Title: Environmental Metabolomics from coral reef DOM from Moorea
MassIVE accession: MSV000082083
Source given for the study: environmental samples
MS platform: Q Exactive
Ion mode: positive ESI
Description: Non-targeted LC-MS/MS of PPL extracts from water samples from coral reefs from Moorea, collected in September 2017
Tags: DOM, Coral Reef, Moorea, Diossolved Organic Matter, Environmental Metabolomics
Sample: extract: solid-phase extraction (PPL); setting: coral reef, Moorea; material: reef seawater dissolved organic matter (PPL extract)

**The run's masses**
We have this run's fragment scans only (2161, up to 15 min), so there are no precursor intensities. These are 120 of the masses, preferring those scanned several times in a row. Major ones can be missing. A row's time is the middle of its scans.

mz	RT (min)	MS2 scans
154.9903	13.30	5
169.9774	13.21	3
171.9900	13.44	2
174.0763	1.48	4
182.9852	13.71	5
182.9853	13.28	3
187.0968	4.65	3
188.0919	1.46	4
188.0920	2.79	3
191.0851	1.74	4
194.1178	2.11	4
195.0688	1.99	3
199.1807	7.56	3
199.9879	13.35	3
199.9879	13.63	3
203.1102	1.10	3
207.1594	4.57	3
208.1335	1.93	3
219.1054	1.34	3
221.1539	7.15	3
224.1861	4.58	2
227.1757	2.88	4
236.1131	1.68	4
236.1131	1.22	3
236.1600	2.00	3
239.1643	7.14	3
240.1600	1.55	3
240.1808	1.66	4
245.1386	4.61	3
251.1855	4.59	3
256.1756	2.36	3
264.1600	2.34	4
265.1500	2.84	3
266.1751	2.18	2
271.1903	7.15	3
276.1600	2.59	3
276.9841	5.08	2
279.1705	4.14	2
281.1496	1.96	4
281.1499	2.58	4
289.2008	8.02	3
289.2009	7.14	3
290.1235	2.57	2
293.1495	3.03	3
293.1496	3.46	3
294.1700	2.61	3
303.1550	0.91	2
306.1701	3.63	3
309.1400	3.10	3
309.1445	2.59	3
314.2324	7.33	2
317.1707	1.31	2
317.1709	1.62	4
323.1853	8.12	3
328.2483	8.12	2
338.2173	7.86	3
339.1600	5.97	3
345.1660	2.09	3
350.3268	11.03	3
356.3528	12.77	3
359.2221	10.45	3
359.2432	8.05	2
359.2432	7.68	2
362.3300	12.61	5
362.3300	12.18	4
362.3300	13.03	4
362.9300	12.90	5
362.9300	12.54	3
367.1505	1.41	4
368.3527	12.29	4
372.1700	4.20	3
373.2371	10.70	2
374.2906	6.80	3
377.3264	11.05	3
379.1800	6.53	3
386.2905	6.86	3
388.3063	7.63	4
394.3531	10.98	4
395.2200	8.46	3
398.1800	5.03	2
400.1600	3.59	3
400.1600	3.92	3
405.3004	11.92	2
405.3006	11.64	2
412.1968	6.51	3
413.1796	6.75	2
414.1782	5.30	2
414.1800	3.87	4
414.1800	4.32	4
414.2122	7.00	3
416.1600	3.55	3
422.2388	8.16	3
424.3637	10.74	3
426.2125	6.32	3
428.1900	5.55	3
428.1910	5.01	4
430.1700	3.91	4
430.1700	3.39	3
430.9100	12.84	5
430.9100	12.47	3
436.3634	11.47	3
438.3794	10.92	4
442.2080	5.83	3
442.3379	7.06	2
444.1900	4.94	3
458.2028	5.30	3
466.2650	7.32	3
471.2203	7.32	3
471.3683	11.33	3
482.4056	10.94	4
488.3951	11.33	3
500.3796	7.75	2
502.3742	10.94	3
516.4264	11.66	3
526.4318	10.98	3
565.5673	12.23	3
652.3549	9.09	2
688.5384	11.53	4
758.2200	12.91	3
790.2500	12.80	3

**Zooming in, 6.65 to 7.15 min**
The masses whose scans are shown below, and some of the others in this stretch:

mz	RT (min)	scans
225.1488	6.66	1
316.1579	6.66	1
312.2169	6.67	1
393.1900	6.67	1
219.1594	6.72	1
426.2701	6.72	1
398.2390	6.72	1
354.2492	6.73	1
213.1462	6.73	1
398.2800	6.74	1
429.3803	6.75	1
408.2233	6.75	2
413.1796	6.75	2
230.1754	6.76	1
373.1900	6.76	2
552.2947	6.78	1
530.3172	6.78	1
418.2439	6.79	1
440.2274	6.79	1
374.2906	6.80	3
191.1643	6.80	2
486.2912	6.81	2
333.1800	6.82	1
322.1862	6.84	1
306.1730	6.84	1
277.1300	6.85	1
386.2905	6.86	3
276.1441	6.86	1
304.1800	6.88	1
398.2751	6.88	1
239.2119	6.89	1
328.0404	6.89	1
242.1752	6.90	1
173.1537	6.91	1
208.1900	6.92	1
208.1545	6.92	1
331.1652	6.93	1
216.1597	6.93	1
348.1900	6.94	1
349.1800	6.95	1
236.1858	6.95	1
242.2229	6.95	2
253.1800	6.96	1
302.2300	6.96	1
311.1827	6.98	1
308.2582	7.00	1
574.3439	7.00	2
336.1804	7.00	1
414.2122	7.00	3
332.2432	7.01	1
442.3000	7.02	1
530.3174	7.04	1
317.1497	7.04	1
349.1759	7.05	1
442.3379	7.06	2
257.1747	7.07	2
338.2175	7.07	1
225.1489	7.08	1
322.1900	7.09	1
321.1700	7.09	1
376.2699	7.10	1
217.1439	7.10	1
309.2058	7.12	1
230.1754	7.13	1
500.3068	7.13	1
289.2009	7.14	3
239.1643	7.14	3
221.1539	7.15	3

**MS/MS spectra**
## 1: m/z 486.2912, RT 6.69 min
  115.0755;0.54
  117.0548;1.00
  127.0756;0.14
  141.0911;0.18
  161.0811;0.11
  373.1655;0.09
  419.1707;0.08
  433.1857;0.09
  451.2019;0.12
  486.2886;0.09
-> Likely formula C21H40O11 ([M+NH4]+, ion C21H44NO11+).
Annotated peaks: m/z 115.0755 C6H11O2+; m/z 117.0548 C5H9O3+; m/z 127.0756 C7H11O2+; m/z 141.0911 C8H13O2+; m/z 161.0811 C7H13O4+; m/z 486.2886 C21H44NO11+ precursor

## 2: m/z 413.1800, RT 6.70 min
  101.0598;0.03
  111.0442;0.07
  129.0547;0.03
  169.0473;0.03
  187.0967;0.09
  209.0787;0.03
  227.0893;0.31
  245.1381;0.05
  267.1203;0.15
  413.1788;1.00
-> Likely formula C18H30O9 ([M+Na]+, ion C18H30NaO9+).
Annotated peaks: m/z 101.0598 C5H9O2+; m/z 111.0442 C6H7O2+; m/z 129.0547 C6H9O3+; m/z 169.0473 C6H10NaO4+; m/z 187.0967 C9H15O4+; m/z 209.0787 C9H14NaO4+; m/z 227.0893 C9H16NaO5+ (C9H14O4 lost); m/z 245.1381 C12H21O5+ (C6H9NaO4 lost); m/z 267.1203 C12H20NaO5+ (C6H10O4 lost); m/z 413.1788 C18H30NaO9+ precursor

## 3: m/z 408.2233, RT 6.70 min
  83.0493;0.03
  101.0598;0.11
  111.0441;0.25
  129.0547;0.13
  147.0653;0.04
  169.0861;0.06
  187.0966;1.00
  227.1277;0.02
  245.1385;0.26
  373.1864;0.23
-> Appears at about the same time as scan 2, and together they fit one molecule, C18H30O9, as [M+Na]+ there and [M+NH4]+ here. So this ion is probably C18H34NO9+.
Annotated peaks: m/z 101.0598 C5H9O2+; m/z 111.0441 C6H7O2+; m/z 129.0547 C6H9O3+; m/z 147.0653 C6H11O4+; m/z 169.0861 C9H13O3+; m/z 187.0966 C9H15O4+; m/z 245.1385 C12H21O5+ (C6H13NO4 lost); m/z 373.1864 C18H29O8+ (H2O + NH3 lost)
Structure candidates for C18H30O9 [M+NH4]+, most likely first: CC(COC(=O)CCCCC(=O)O)OCC(C)OC(=O)CCCCC(=O)O, p=19%; CC(COCC(C)OC(=O)CCCCC(=O)O)OC(=O)CCCCC(=O)O (in silico), p=8%; not listed, p=73%

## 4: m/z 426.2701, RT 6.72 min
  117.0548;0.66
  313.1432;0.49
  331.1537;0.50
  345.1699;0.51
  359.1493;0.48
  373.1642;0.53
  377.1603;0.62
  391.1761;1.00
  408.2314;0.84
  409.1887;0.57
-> Fragments with one fitting formula: 117.0548 C5H9O3+.

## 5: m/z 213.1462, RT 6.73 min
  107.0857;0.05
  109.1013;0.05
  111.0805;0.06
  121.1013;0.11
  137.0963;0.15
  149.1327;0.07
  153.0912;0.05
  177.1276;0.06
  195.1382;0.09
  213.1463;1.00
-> The ion is C10H22NaO3+. Another ion of the same compound would help confirm this.

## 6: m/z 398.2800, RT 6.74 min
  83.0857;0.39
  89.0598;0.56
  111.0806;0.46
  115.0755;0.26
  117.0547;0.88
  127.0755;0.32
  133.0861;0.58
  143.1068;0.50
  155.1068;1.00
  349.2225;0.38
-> Fragments with one fitting formula: 155.1068 C9H15O2+, 143.1068 C8H15O2+, 133.0861 C6H13O3+, 127.0755 C7H11O2+, 117.0547 C5H9O3+, 115.0755 C6H11O2+, 111.0806 C7H11O+, 89.0598 C4H9O2+, 83.0857 C6H11+. Often a marker: 133.0861 (polyethylene glycol unit), 89.0598 (polyethylene glycol unit); isomers are possible.

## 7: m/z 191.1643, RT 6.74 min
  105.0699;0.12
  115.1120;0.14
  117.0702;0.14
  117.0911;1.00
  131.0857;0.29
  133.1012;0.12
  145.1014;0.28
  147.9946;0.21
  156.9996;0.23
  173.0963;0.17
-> Likely formula C10H22O3 ([M+H]+, ion C10H23O3+).

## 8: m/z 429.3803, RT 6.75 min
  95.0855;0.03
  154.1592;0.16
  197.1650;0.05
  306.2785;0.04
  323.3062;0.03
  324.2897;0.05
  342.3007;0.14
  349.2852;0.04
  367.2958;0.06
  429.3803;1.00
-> Fragments with one fitting formula: 154.1592 C10H20N+, 95.0855 C7H11+. Ranked ion formulas (unconfirmed): C23H49N4O3+, score 0.12.

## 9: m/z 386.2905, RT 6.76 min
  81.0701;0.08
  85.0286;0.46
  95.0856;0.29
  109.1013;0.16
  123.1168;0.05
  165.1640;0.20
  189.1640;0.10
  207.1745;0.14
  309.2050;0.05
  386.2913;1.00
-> [M+H]+ of CAR 14:1;O, C21H39NO5 (rule-based lipid annotation).
Annotated peaks: m/z 81.0701 C6H9+; m/z 85.0286 C4H5O2+; m/z 95.0856 C7H11+; m/z 109.1013 C8H13+; m/z 123.1168 C9H15+; m/z 165.1640 C12H21+; m/z 189.1640 C14H21+; m/z 207.1745 C14H23O+ (C7H17NO4 lost); m/z 386.2913 C21H40NO5+ precursor

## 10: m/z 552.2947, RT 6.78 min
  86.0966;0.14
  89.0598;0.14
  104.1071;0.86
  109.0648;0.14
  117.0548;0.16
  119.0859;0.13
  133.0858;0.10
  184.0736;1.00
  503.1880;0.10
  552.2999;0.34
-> Ranked ion formulas (unconfirmed): C25H47NO10P+, score 0.53. The first would be C25H46NO10P as [M+H]+. Assuming C25H47NO10P+: assigned ions: 184.0736 C5H15NO4P+, 133.0858 C6H13O3+, 119.0859 C9H11+, 117.0548 C5H9O3+, 109.0648 C7H9O+, 104.1071 C5H14NO+, 89.0598 C4H9O2+, 86.0966 C5H12N+.

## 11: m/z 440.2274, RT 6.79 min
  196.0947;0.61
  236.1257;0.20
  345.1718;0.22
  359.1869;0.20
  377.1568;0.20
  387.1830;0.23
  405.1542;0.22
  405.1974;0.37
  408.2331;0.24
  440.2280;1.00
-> Best ion formula, uncertain: C20H35NNaO8+. Another ion of the same compound would help confirm this.

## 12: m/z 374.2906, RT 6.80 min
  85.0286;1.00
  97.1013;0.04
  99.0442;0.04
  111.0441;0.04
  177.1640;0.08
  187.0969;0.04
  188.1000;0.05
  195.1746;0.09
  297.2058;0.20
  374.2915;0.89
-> [M+H]+ of CAR 13:0;O, C20H39NO5 (rule-based lipid annotation).
Annotated peaks: m/z 85.0286 C4H5O2+; m/z 97.1013 C7H13+; m/z 99.0442 C5H7O2+; m/z 111.0441 C6H7O2+; m/z 177.1640 C13H21+; m/z 187.0969 C9H15O4+ (C11H25NO lost); m/z 195.1746 C13H23O+ (C7H17NO4 lost); m/z 297.2058 C17H29O4+; m/z 374.2915 C20H40NO5+ precursor

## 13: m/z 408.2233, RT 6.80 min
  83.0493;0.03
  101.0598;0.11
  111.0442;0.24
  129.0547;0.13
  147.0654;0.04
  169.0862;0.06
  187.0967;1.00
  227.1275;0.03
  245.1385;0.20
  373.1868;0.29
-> Comes out with scan 2, and the two masses fit one molecule, C18H30O9, as [M+Na]+ there and [M+NH4]+ here. The ion is then C18H34NO9+.
Annotated peaks: m/z 101.0598 C5H9O2+; m/z 111.0442 C6H7O2+; m/z 129.0547 C6H9O3+; m/z 147.0654 C6H11O4+; m/z 169.0862 C9H13O3+; m/z 187.0967 C9H15O4+; m/z 245.1385 C12H21O5+ (C6H13NO4 lost); m/z 373.1868 C18H29O8+ (H2O + NH3 lost)
Structure candidates for C18H30O9 [M+NH4]+, most likely first: CC(COC(=O)CCCCC(=O)O)OCC(C)OC(=O)CCCCC(=O)O, p=19%; CC(COCC(C)OC(=O)CCCCC(=O)O)OC(=O)CCCCC(=O)O (in silico), p=8%; not listed, p=73%

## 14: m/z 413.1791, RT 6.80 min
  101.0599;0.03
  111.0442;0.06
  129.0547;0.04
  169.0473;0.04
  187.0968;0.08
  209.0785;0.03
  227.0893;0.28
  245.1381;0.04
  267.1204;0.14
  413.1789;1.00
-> Likely formula C18H30O9 ([M+Na]+, ion C18H30NaO9+).
Annotated peaks: m/z 101.0599 C5H9O2+; m/z 111.0442 C6H7O2+; m/z 129.0547 C6H9O3+; m/z 169.0473 C6H10NaO4+; m/z 187.0968 C9H15O4+; m/z 209.0785 C9H14NaO4+; m/z 227.0893 C9H16NaO5+ (C9H14O4 lost); m/z 245.1381 C12H21O5+ (C6H9NaO4 lost); m/z 267.1204 C12H20NaO5+ (C6H10O4 lost); m/z 413.1789 C18H30NaO9+ precursor

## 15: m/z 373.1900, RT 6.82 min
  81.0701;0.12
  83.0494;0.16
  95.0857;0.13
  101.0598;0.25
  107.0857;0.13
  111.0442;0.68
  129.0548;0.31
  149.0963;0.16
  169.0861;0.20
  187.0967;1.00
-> Possibly a dimer of the ion at 187.0967. Fragments with one fitting formula: 169.0861 C9H13O3+, 149.0963 C10H13O+, 129.0548 C6H9O3+, 111.0442 C6H7O2+, 107.0857 C8H11+, 101.0598 C5H9O2+, 95.0857 C7H11+, 83.0494 C5H7O+, 81.0701 C6H9+.

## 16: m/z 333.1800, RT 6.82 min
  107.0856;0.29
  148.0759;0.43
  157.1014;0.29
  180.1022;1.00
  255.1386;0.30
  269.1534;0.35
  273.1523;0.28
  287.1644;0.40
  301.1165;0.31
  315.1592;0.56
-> Fragments with one fitting formula: 157.1014 C12H13+, 107.0856 C8H11+.

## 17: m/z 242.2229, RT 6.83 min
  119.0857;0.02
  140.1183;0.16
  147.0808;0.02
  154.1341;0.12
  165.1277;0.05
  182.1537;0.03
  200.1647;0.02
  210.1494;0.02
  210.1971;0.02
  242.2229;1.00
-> Best ion formula, uncertain: C13H28N3O+. Another ion of the same compound would help confirm this.
Annotated peaks: m/z 119.0857 C9H11+; m/z 140.1183 C7H14N3+ (C6H14O lost); m/z 154.1341 C8H16N3+ (C5H12O lost); m/z 182.1537 C11H20NO+ (C2H8N2 lost); m/z 210.1971 C12H24N3+ (CH4O lost); m/z 242.2229 C13H28N3O+ precursor

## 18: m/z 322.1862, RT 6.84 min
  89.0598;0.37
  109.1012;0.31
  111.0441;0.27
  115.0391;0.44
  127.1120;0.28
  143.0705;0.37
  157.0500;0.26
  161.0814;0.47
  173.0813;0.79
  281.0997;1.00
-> Likely formula C14H24O7 ([M+NH4]+, ion C14H28NO7+). This scan alone may not settle the call.
Annotated peaks: m/z 89.0598 C4H9O2+; m/z 109.1012 C8H13+; m/z 111.0441 C6H7O2+; m/z 115.0391 C5H7O3+; m/z 127.1120 C8H15O+ (C6H13NO6 lost); m/z 143.0705 C7H11O3+ (C7H17NO4 lost); m/z 157.0500 C7H9O4+; m/z 161.0814 C7H13O4+ (C7H15NO3 lost); m/z 173.0813 C8H13O4+ (C6H15NO3 lost)

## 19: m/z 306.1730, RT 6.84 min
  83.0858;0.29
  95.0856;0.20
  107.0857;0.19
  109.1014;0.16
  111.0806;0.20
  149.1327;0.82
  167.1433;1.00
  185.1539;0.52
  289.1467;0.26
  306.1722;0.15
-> Best ion formula, uncertain: C14H28NO4S+.
Annotated peaks: m/z 83.0858 C6H11+; m/z 95.0856 C7H11+; m/z 107.0857 C8H11+; m/z 109.1014 C8H13+ (C6H15NO4S lost); m/z 111.0806 C7H11O+ (C7H17NO3S lost); m/z 149.1327 C11H17+; m/z 167.1433 C11H19O+ (C3H9NO3S lost); m/z 185.1539 C11H21O2+ (C3H7NO2S lost); m/z 289.1467 C14H25O4S+ (NH3 lost); m/z 306.1722 C14H28NO4S+ precursor

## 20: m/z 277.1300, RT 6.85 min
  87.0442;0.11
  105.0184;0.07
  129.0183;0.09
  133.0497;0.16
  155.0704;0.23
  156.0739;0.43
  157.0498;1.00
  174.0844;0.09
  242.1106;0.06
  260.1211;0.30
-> Tentatively Triethyl citrate, CCOC(=O)CC(O)(CC(=O)OCC)C(=O)OCC or a related isomer (C12H20O7, [M+H]+).
Annotated peaks: m/z 87.0442 C4H7O2+ (C8H14O5 lost); m/z 105.0184 C3H5O4+ (C9H16O3 lost); m/z 129.0183 C5H5O4+ (C7H16O3 lost); m/z 133.0497 C5H9O4+ (C7H12O3 lost); m/z 155.0704 C8H11O3+ (C4H10O4 lost); m/z 157.0498 C7H9O4+ (C5H12O3 lost)
Structure candidates for C12H20O7 [M+H]+, most likely first: Triethyl citrate, CCOC(=O)CC(O)(CC(=O)OCC)C(=O)OCC, p=20%; not listed, p=80%

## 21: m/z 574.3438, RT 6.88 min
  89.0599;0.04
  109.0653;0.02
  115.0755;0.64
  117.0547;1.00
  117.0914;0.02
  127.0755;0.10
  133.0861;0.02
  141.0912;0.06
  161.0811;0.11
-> Likely formula C25H48O13 ([M+NH4]+, ion C25H52NO13+).
Annotated peaks: m/z 115.0755 C6H11O2+; m/z 117.0547 C5H9O3+; m/z 127.0755 C7H11O2+; m/z 141.0912 C8H13O2+; m/z 161.0811 C7H13O4+
Structure candidates, most likely first: C=COCCOCCOCCOCCOCCOCCOCCOCCOCCOCCOCC(=O)OC as [M+NH4]+, p=42%; CCCC(=O)OCCOCCOCCOCCOCCOCCOCCOCCOCCOCC(=O)OC as [M+NH4]+, p=8%; C=COCCOCCOCCOCCOCCOCCOCCOCCOCCOCCOCCC(=O)O as [M+NH4]+, p=8%; COC(=O)COCCOCCOCCOCCOCCOCCOCCOCCOCC(=O)OC(C)(C)C as [M+NH4]+, p=4%; COC(=O)COCCOCCOCCOCCOCCOCCOCCOCCOCCOCCOCCN as [M+H]+, p=4%; not listed, p=34%

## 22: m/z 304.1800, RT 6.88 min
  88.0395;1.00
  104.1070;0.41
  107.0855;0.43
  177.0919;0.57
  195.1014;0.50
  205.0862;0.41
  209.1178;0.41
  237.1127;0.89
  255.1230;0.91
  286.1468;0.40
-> Fragments with one fitting formula: 107.0855 C8H11+, 104.1070 C5H14NO+, 88.0395 C3H6NO2+. Often a marker: 104.1070 (choline); isomers are possible.

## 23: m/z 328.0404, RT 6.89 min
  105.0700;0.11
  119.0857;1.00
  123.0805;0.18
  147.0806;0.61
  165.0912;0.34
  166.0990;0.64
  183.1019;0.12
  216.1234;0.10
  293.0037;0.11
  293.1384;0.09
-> Neutral losses: H2O + NH3 to 293.0037. Fragments with one fitting formula: 123.0805 C8H11O+, 119.0857 C9H11+, 105.0700 C8H9+. Ranked ion formulas (unconfirmed): C14H15ClNO4S+, score 0.32.

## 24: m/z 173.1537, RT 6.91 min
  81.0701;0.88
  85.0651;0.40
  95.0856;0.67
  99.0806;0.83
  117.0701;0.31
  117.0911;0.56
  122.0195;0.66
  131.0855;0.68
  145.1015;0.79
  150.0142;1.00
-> Likely formula C10H20O2 ([M+H]+, ion C10H21O2+).

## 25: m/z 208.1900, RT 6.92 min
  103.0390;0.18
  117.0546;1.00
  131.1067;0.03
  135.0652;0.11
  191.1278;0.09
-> Unknown.

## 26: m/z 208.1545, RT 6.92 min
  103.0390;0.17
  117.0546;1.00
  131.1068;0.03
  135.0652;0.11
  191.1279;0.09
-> Likely formula C9H18O4 ([M+NH4]+, ion C9H22NO4+). Much of the strong signal is not assigned to this ion.

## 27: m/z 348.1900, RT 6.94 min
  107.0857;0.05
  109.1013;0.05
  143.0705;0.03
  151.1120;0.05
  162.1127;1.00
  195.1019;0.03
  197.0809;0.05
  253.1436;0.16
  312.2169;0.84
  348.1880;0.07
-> Fragments with one fitting formula: 162.1127 C7H16NO3+, 151.1120 C10H15O+, 107.0857 C8H11+.

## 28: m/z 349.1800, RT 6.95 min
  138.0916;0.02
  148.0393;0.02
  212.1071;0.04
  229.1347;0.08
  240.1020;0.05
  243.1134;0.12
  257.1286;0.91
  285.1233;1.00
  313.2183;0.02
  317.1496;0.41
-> Likely metal adduct ion.

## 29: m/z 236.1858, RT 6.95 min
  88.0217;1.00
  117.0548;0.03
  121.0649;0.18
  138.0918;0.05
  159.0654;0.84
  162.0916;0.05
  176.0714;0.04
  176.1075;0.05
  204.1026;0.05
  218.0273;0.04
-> No annotation.

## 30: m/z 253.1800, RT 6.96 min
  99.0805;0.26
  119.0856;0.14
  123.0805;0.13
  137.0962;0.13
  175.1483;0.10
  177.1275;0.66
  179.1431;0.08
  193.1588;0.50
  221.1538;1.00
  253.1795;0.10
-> Likely formula C15H24O3 ([M+H]+, ion C15H25O3+).
Annotated peaks: m/z 99.0805 C6H11O+ (C9H14O2 lost); m/z 119.0856 C9H11+ (C6H14O3 lost); m/z 123.0805 C8H11O+ (C7H14O2 lost); m/z 137.0962 C9H13O+ (C6H12O2 lost); m/z 175.1483 C13H19+ (C2H6O3 lost); m/z 177.1275 C12H17O+ (C3H8O2 lost); m/z 179.1431 C12H19O+ (C3H6O2 lost); m/z 193.1588 C13H21O+ (C2H4O2 lost); m/z 221.1538 C14H21O2+ (CH4O lost); m/z 253.1795 C15H25O3+ precursor

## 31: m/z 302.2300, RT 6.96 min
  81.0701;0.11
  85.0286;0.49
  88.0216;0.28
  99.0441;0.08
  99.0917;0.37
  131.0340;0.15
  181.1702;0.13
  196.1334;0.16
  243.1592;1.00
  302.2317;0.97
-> Fragments with one fitting formula: 99.0917 C5H11N2+, 99.0441 C5H7O2+, 85.0286 C4H5O2+, 81.0701 C6H9+.

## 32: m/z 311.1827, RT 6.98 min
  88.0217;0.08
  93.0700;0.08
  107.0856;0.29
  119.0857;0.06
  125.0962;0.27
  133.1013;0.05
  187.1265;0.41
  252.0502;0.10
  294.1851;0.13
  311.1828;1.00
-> Likely formula C15H28O5 ([M+Na]+, ion C15H28NaO5+). Another ion of the same compound would help confirm this.
Annotated peaks: m/z 93.0700 C7H9+; m/z 107.0856 C8H11+; m/z 119.0857 C9H11+; m/z 125.0962 C8H13O+ (C7H15NaO4 lost); m/z 133.1013 C10H13+; m/z 311.1828 C15H28NaO5+ precursor

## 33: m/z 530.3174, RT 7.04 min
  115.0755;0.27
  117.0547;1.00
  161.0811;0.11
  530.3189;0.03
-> Likely formula C23H44O12 ([M+NH4]+, ion C23H48NO12+). Likely class: Carboxylic acids and derivatives.
Annotated peaks: m/z 115.0755 C6H11O2+; m/z 117.0547 C5H9O3+; m/z 161.0811 C7H13O4+; m/z 530.3189 C23H48NO12+ precursor
Structure candidates, most likely first: C=COCCOCCOCCOCCOCCOCCOCCOCCOCCOCC(=O)OC as [M+NH4]+, p=39%; COC(=O)COCCOCCOCCOCCOCCOCCOCCOCCOCCOCCN as [M+H]+, p=3%; COC(=O)COCCOCCOCCOCCOCCOCCOCCOCC(=O)OC(C)(C)C as [M+NH4]+, p=3%; not listed, p=55%

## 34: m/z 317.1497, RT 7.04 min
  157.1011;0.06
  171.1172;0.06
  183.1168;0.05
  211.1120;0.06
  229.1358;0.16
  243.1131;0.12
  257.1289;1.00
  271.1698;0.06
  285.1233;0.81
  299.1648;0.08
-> Likely formula C17H20N2O4 ([M+H]+, ion C17H21N2O4+).
Annotated peaks: m/z 157.1011 C12H13+ (C5H8N2O4 lost); m/z 171.1172 C13H15+ (C4H6N2O4 lost); m/z 183.1168 C14H15+ (C3H6N2O4 lost); m/z 211.1120 C15H15O+ (C2H6N2O3 lost); m/z 243.1131 C14H15N2O2+ (C3H6O2 lost); m/z 257.1289 C15H17N2O2+ (C2H4O2 lost); m/z 285.1233 C16H17N2O3+ (CH4O lost)

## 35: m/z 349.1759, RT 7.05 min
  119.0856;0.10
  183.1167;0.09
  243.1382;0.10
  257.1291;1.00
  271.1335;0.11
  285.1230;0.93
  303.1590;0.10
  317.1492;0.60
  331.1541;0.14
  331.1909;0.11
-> Likely formula C18H24N2O5 ([M+H]+, ion C18H25N2O5+).
Annotated peaks: m/z 119.0856 C9H11+; m/z 183.1167 C14H15+ (C4H10N2O5 lost); m/z 243.1382 C16H19O2+ (C2H6N2O3 lost); m/z 257.1291 C15H17N2O2+ (C3H8O3 lost); m/z 271.1335 C17H19O3+ (CH6N2O2 lost); m/z 285.1230 C16H17N2O3+; m/z 317.1492 C17H21N2O4+ (CH4O lost)

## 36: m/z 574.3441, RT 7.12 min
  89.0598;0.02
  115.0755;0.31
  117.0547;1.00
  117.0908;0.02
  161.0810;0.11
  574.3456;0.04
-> Likely formula C25H48O13 ([M+NH4]+, ion C25H52NO13+).
Annotated peaks: m/z 115.0755 C6H11O2+; m/z 117.0547 C5H9O3+; m/z 161.0810 C7H13O4+; m/z 574.3456 C25H52NO13+ precursor
Structure candidates, most likely first: C=COCCOCCOCCOCCOCCOCCOCCOCCOCCOCCOCC(=O)OC as [M+NH4]+, p=42%; CCCC(=O)OCCOCCOCCOCCOCCOCCOCCOCCOCCOCC(=O)OC as [M+NH4]+, p=8%; C=COCCOCCOCCOCCOCCOCCOCCOCCOCCOCCOCCC(=O)O as [M+NH4]+, p=8%; COC(=O)COCCOCCOCCOCCOCCOCCOCCOCCOCC(=O)OC(C)(C)C as [M+NH4]+, p=4%; COC(=O)COCCOCCOCCOCCOCCOCCOCCOCCOCCOCCOCCN as [M+H]+, p=4%; not listed, p=34%

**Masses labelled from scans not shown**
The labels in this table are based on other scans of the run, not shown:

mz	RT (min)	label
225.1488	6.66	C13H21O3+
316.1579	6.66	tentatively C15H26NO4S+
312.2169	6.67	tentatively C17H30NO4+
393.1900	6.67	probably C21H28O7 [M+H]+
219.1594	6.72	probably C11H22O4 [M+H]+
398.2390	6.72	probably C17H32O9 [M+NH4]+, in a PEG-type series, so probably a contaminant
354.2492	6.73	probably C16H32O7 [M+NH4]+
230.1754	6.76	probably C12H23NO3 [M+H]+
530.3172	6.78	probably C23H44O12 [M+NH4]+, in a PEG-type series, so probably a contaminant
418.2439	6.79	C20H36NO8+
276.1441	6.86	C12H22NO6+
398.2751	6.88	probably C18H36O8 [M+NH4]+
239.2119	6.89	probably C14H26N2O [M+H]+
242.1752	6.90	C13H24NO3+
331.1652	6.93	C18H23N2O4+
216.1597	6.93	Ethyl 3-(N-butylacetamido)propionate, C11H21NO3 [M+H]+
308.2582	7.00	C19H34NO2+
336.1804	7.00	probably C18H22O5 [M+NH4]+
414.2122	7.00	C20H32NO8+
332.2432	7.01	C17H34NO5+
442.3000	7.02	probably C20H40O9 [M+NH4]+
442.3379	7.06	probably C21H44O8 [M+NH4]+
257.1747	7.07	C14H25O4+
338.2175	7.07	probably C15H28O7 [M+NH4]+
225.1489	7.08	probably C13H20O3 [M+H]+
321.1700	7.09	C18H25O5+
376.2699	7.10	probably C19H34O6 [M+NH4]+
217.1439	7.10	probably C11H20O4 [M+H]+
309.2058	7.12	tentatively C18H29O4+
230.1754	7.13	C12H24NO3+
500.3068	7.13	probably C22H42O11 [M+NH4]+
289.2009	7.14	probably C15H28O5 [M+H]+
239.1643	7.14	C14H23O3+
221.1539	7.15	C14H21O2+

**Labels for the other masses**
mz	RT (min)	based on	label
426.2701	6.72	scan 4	unassigned
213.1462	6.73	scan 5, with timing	probably [M+Na]+ of the molecule that gives 191.1643 (C10H22O3)
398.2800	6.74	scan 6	unassigned
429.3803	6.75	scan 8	unassigned
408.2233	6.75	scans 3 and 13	probably C18H30O9 [M+NH4]+
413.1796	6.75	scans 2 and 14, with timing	probably [M+Na]+ of the molecule that gives 408.2233 (C18H30O9)
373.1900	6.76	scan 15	unassigned
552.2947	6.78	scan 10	unassigned
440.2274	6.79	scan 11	tentatively C20H35NNaO8+
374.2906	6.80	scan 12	CAR 13:0;O, C20H39NO5 [M+H]+
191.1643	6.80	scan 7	probably C10H22O3 [M+H]+
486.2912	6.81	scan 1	probably C21H40O11 [M+NH4]+, in a PEG-type series, so probably a contaminant
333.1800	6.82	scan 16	unassigned
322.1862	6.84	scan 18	probably C14H24O7 [M+NH4]+
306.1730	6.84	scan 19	tentatively C14H28NO4S+
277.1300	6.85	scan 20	tentatively Triethyl citrate or an isomer, C12H20O7 [M+H]+, usually a lab contaminant
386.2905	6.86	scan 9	CAR 14:1;O, C21H39NO5 [M+H]+
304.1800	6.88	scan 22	unassigned
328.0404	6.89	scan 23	unassigned
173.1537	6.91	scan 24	probably C10H20O2 [M+H]+
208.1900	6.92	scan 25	unassigned
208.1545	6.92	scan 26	probably C9H18O4 [M+NH4]+ (the spectrum may be mixed)
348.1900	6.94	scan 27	unassigned
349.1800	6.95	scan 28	probably a metal adduct ion
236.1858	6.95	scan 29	unassigned
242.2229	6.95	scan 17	tentatively C13H28N3O+
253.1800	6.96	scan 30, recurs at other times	probably C15H24O3 [M+H]+ (perhaps background, or a peak's tail)
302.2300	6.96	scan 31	unassigned
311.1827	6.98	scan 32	probably C15H28O5 [M+Na]+
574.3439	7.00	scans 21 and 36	probably C25H48O13 [M+NH4]+, in a PEG-type series, so probably a contaminant
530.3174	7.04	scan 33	probably C23H44O12 [M+NH4]+, in a PEG-type series, so probably a contaminant
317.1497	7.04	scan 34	probably C17H20N2O4 [M+H]+
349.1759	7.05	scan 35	probably C18H24N2O5 [M+H]+
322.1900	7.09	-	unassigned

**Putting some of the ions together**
- At 6.75 min, 2 masses probably come from one molecule, C18H30O9: 408.2233 [M+NH4]+ and 413.1796 [M+Na]+.
- At 6.80 min, 2 masses probably come from one molecule, C10H22O3: 191.1643 [M+H]+ and 213.1462 [M+Na]+.